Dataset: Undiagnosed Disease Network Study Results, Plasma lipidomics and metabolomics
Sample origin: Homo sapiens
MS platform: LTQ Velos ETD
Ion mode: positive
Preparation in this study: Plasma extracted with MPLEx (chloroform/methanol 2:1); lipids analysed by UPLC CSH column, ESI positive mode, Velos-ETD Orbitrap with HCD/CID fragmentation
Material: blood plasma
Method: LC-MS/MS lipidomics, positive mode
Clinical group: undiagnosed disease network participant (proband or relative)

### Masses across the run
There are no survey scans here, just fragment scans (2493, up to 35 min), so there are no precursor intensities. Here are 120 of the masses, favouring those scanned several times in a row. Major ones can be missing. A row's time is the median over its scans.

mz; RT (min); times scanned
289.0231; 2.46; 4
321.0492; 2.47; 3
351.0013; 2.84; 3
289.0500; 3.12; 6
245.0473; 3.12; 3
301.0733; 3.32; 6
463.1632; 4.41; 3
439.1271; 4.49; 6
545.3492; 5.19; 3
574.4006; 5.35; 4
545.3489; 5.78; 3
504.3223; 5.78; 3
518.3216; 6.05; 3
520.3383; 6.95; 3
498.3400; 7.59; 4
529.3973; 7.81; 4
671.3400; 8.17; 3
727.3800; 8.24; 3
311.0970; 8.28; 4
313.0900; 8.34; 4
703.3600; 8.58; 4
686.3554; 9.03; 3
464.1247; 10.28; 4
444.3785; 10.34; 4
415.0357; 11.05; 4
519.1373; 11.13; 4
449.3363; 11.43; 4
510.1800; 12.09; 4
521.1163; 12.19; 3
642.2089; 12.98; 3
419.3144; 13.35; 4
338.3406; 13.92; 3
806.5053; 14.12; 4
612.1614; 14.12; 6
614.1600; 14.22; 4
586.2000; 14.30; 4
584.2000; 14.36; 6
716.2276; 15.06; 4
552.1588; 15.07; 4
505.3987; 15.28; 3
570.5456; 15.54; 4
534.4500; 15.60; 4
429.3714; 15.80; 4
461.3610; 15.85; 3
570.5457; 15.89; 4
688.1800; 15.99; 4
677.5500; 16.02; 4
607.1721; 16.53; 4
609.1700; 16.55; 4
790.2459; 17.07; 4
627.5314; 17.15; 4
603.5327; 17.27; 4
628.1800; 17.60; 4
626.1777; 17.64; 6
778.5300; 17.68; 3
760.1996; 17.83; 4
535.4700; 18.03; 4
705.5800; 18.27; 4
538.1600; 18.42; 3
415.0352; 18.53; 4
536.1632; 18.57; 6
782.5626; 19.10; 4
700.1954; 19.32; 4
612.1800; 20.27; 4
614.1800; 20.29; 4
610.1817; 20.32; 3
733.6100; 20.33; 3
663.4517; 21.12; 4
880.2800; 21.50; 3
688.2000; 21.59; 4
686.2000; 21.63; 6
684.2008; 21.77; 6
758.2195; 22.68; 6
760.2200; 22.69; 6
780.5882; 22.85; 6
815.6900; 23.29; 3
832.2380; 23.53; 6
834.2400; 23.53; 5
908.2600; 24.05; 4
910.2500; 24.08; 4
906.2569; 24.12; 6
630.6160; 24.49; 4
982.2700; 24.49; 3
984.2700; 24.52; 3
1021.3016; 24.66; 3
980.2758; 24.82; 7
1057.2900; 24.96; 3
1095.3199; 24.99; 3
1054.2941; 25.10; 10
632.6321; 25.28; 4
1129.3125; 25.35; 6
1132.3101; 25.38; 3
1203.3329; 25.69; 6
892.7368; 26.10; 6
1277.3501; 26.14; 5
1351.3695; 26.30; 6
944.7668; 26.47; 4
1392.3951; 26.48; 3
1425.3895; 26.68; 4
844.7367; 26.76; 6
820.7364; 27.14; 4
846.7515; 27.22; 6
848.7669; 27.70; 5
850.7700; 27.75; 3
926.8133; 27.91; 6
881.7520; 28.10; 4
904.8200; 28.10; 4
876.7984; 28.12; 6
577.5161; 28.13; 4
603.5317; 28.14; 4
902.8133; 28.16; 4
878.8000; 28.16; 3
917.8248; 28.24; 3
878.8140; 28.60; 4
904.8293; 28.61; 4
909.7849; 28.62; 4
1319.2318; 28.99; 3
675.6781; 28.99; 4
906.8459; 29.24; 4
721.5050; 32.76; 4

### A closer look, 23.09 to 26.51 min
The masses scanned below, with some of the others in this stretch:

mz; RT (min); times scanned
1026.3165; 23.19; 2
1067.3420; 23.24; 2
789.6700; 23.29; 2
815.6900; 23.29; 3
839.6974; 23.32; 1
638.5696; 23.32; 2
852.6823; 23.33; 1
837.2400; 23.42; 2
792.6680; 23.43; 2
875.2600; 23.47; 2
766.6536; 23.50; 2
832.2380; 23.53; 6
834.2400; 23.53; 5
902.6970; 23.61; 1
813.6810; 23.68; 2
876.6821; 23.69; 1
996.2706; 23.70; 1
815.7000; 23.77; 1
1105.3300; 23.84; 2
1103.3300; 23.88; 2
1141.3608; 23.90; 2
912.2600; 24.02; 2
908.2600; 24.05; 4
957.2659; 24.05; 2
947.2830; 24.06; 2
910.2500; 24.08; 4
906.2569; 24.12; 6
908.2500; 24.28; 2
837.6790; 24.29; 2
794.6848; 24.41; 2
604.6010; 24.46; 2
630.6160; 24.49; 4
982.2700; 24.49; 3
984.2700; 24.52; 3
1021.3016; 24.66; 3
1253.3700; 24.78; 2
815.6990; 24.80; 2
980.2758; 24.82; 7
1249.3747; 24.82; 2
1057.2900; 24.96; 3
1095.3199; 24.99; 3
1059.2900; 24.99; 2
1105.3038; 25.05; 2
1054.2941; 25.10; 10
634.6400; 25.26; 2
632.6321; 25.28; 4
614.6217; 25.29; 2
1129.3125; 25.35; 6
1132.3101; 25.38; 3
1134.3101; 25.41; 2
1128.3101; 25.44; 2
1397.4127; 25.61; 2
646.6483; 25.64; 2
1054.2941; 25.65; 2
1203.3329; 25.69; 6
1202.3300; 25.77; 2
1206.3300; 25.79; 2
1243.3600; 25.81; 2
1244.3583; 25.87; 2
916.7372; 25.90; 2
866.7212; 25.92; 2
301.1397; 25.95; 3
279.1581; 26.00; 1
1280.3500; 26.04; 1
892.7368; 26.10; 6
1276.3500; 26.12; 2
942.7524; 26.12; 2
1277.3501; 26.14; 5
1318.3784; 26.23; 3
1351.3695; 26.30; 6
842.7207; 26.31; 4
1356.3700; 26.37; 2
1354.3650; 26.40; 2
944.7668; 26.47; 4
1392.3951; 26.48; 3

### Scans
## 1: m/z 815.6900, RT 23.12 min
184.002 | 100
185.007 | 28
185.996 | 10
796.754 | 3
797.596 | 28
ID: Ion formula probably C47H94N2O6P+. What was isolated is the M+2 isotope of that ion.

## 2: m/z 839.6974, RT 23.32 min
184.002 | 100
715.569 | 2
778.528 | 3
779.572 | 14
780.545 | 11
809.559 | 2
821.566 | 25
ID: Ion formula probably C49H96N2O6P+. This scan alone may not settle the call.

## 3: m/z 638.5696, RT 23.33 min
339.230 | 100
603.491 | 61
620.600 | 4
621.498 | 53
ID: Ion formula probably C39H76NO5+. Some main peaks are unassigned, so the spectrum may be mixed.

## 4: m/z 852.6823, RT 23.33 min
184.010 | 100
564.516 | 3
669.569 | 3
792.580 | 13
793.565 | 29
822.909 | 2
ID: Ion formula probably C50H95NO7P+. This scan alone may not settle the call. Some main peaks are unassigned, so the spectrum may be mixed.

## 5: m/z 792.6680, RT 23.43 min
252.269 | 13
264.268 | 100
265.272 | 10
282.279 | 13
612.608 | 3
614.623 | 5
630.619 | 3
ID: Probably HexCer 42:2;O2, C48H91NO8, as [M+H-H2O]+. (p = 0.82).
Annotated peaks: 252.269 = C17H34N+; 264.268 = C18H34N+; 282.279 = C18H36NO+; 614.623 = C42H80NO+

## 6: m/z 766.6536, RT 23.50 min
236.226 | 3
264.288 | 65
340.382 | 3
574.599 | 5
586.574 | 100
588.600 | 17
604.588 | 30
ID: Composition C46H88NO7+; not identified further. This scan alone may not settle the call.

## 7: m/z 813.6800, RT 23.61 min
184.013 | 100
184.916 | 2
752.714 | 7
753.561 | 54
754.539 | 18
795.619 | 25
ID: Ion formula probably C47H94N2O6P+. This scan alone may not settle the call. (p = 0.72)

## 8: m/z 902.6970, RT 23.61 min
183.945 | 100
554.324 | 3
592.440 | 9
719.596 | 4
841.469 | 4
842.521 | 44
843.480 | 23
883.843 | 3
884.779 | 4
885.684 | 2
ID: Ion formula probably C54H97NO7P+. This scan alone may not settle the call. Some main peaks are unassigned, so the spectrum may be mixed.

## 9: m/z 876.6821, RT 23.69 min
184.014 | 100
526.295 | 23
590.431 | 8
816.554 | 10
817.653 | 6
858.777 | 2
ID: Ion formula probably C52H95NO7P+. This scan alone may not settle the call. (p = 0.75).
Annotated peaks: 590.431 = C35H61NO4P+

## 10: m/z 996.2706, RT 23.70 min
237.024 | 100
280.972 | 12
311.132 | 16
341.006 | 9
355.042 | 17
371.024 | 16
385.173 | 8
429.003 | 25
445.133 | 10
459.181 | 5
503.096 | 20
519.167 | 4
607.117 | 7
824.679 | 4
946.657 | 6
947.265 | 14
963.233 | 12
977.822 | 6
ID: Likely siloxane background ion. This scan alone may not settle the call. (p = 0.93)

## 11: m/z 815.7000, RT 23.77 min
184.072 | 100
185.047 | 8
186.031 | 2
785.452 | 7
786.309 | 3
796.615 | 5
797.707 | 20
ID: [M+H]+ of SM 42:1;O2, C47H95N2O6P (rule-based lipid annotation).
Annotated peaks: 184.072 = C5H15NO4P+

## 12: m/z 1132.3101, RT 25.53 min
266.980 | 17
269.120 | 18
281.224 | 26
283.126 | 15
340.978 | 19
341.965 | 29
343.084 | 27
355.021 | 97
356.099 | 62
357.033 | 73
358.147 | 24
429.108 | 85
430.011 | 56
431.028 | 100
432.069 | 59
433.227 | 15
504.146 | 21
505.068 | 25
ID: Likely siloxane background ion. This scan alone may not settle the call. (p = 0.93)

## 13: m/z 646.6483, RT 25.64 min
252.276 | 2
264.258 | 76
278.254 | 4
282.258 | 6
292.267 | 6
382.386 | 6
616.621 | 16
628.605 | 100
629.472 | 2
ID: Ion formula probably C43H84NO2+. This scan alone may not settle the call. Some main peaks are unassigned, so the spectrum may be mixed.

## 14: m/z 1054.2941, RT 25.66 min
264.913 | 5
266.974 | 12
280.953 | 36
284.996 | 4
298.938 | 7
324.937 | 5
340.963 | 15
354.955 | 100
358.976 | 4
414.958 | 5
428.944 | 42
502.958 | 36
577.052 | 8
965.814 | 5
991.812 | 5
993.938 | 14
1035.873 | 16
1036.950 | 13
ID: Likely siloxane background ion. This scan alone may not settle the call. (p = 0.93)

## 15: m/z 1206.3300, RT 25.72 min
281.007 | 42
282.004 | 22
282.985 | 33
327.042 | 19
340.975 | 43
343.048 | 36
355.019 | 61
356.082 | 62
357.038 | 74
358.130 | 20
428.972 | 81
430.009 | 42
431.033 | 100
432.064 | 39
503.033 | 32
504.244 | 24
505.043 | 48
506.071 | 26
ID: Likely siloxane background ion. This scan alone may not settle the call. (p = 0.93)

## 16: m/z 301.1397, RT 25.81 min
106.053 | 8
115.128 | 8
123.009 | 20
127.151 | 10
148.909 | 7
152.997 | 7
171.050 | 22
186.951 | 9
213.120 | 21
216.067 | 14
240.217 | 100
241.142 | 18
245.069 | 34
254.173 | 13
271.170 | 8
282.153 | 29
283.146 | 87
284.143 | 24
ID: Ion formula probably C16H22NaO4+. This scan alone may not settle the call.

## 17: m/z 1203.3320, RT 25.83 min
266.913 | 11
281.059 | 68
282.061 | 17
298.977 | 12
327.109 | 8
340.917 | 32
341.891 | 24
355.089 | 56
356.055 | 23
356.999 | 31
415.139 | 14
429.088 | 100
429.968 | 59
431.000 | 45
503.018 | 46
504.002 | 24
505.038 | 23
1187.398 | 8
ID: Likely siloxane background ion. This scan alone may not settle the call. (p = 0.93)

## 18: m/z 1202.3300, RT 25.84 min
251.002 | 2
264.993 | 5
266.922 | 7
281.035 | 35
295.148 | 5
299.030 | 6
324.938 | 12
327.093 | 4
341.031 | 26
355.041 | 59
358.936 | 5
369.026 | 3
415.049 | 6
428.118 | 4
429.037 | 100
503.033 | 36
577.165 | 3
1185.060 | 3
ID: Likely siloxane background ion. This scan alone may not settle the call. (p = 0.93)

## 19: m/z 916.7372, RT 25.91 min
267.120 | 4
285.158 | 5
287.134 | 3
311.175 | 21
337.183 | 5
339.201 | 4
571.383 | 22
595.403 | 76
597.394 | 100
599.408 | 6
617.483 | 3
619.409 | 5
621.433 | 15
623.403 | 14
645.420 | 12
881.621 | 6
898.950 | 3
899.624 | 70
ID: Ion formula probably C59H98NO6+. Some main peaks are unassigned, so the spectrum may be mixed.

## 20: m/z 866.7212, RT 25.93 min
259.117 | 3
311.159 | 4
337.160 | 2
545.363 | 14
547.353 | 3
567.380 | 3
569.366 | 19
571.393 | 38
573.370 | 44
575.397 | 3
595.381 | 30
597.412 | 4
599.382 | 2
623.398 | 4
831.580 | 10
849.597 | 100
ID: Ion formula probably C55H96NO6+. Some main peaks are unassigned, so the spectrum may be mixed.

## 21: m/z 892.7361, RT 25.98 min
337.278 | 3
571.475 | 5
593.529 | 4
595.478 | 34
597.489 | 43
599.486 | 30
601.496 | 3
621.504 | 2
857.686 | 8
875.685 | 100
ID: Composition C57H98NO6+; not identified further.

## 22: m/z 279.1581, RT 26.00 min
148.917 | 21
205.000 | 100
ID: Composition C16H23O4+; not identified further. This scan alone may not settle the call. Some main peaks are unassigned, so the spectrum may be mixed.

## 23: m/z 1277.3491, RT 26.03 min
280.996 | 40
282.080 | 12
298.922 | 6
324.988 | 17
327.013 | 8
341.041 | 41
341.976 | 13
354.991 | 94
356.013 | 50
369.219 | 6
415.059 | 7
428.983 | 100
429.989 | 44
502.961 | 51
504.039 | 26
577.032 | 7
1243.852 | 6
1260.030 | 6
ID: Likely siloxane background ion. This scan alone may not settle the call. (p = 0.93)

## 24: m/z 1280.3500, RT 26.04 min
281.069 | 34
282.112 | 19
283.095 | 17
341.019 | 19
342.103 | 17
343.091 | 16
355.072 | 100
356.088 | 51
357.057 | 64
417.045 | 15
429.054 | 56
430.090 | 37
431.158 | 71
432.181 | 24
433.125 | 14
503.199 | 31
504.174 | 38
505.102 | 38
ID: Likely siloxane background ion. This scan alone may not settle the call. (p = 0.93)

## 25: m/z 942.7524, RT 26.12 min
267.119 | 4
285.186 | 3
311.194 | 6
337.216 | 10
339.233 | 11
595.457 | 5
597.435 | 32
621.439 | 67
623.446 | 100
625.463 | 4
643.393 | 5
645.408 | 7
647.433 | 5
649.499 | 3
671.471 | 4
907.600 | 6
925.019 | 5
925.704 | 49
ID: Ion formula probably C61H100NO6+. Some main peaks are unassigned, so the spectrum may be mixed.

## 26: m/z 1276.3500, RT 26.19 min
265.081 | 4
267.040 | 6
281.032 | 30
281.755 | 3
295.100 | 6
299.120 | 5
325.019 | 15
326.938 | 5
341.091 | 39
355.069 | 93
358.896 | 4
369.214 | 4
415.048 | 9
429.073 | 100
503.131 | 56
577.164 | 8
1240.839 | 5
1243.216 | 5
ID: Likely siloxane background ion. This scan alone may not settle the call. (p = 0.93)

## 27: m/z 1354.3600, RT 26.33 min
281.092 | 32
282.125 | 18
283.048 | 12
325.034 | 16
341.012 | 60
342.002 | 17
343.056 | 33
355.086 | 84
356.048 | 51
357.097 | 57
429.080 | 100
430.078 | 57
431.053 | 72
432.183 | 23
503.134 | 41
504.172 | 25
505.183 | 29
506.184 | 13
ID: Likely siloxane background ion. This scan alone may not settle the call. (p = 0.92)

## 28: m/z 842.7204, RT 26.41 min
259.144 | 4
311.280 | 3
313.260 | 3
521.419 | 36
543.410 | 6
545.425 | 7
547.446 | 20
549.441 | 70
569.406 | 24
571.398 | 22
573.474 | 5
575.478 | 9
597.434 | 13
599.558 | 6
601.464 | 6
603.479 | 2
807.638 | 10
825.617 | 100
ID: Ion formula probably C53H96NO6+. Some main peaks are unassigned, so the spectrum may be mixed.

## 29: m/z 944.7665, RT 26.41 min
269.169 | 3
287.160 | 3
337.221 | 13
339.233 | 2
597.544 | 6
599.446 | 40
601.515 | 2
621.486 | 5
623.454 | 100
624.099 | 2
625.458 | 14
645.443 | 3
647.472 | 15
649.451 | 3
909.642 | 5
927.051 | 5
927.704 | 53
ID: Ion formula probably C61H102NO6+. This scan alone may not settle the call. (p = 0.87).
Annotated peaks: 597.544 = C37H73O5+; 599.446 = C41H59O3+; 621.486 = C41H65O4+; 623.454 = C39H61NO5+•

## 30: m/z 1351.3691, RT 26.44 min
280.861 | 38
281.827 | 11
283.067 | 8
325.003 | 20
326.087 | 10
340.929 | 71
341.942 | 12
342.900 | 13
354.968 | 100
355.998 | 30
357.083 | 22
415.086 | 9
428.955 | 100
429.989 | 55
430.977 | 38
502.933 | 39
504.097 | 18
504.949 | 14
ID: Likely siloxane background ion. This scan alone may not settle the call. (p = 0.93)

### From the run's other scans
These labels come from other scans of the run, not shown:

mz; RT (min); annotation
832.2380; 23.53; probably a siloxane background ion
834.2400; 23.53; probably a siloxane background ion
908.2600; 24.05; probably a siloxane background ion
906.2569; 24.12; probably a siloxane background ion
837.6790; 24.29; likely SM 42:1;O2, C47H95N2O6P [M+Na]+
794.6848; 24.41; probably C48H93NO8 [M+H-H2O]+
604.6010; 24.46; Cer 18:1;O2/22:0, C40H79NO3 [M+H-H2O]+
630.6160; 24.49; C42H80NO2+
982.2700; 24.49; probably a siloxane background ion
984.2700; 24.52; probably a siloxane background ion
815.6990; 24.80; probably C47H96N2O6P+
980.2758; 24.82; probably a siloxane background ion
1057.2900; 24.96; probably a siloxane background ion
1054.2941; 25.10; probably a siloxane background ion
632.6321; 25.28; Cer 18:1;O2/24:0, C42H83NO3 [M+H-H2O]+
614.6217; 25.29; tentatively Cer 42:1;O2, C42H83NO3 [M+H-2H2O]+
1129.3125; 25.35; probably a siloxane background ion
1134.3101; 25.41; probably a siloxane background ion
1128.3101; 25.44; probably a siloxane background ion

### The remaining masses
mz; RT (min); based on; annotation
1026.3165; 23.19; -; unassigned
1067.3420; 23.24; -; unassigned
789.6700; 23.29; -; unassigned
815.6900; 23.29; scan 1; perhaps an isotope peak of C47H94N2O6P+
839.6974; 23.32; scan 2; tentatively C49H96N2O6P+
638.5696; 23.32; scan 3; tentatively C39H76NO5+ (the spectrum may be mixed)
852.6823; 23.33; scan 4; tentatively C50H95NO7P+ (the spectrum may be mixed)
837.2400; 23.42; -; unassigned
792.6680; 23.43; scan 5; likely HexCer 42:2;O2, C48H91NO8 [M+H-H2O]+
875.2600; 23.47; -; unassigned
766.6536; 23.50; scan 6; probably C46H88NO7+
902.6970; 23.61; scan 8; tentatively C54H97NO7P+ (the spectrum may be mixed)
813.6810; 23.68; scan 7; tentatively C47H94N2O6P+
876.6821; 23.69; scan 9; tentatively C52H95NO7P+
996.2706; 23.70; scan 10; probably a siloxane background ion
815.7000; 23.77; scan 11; SM 42:1;O2, C47H95N2O6P [M+H]+
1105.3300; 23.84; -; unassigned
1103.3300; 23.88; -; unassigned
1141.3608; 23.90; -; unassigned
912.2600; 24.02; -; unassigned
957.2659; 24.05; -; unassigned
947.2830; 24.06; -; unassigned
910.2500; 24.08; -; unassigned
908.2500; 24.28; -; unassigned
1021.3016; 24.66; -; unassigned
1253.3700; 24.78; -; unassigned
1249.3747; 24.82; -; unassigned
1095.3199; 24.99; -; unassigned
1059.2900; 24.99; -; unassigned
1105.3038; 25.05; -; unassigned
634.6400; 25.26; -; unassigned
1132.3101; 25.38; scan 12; probably a siloxane background ion
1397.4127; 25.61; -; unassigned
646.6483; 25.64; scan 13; tentatively C43H84NO2+ (the spectrum may be mixed)
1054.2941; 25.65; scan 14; probably a siloxane background ion
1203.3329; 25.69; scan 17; probably a siloxane background ion
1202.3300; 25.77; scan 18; probably a siloxane background ion
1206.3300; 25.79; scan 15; probably a siloxane background ion
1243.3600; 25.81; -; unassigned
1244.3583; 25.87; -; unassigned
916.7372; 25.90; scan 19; tentatively C59H98NO6+ (the spectrum may be mixed)
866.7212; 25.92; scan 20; tentatively C55H96NO6+ (the spectrum may be mixed)
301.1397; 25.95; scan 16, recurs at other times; tentatively C16H22NaO4+ (perhaps background, or a peak's tail)
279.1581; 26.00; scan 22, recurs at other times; probably C16H23O4+ (the spectrum may be mixed) (perhaps background, or a peak's tail)
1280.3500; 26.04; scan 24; probably a siloxane background ion
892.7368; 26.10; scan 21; probably C57H98NO6+
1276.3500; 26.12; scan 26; probably a siloxane background ion
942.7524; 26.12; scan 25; tentatively C61H100NO6+ (the spectrum may be mixed)
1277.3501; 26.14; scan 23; probably a siloxane background ion
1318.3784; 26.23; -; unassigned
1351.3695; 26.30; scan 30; probably a siloxane background ion
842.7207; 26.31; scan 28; tentatively C53H96NO6+ (the spectrum may be mixed)
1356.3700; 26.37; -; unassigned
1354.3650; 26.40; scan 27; probably a siloxane background ion
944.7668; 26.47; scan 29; tentatively C61H102NO6+
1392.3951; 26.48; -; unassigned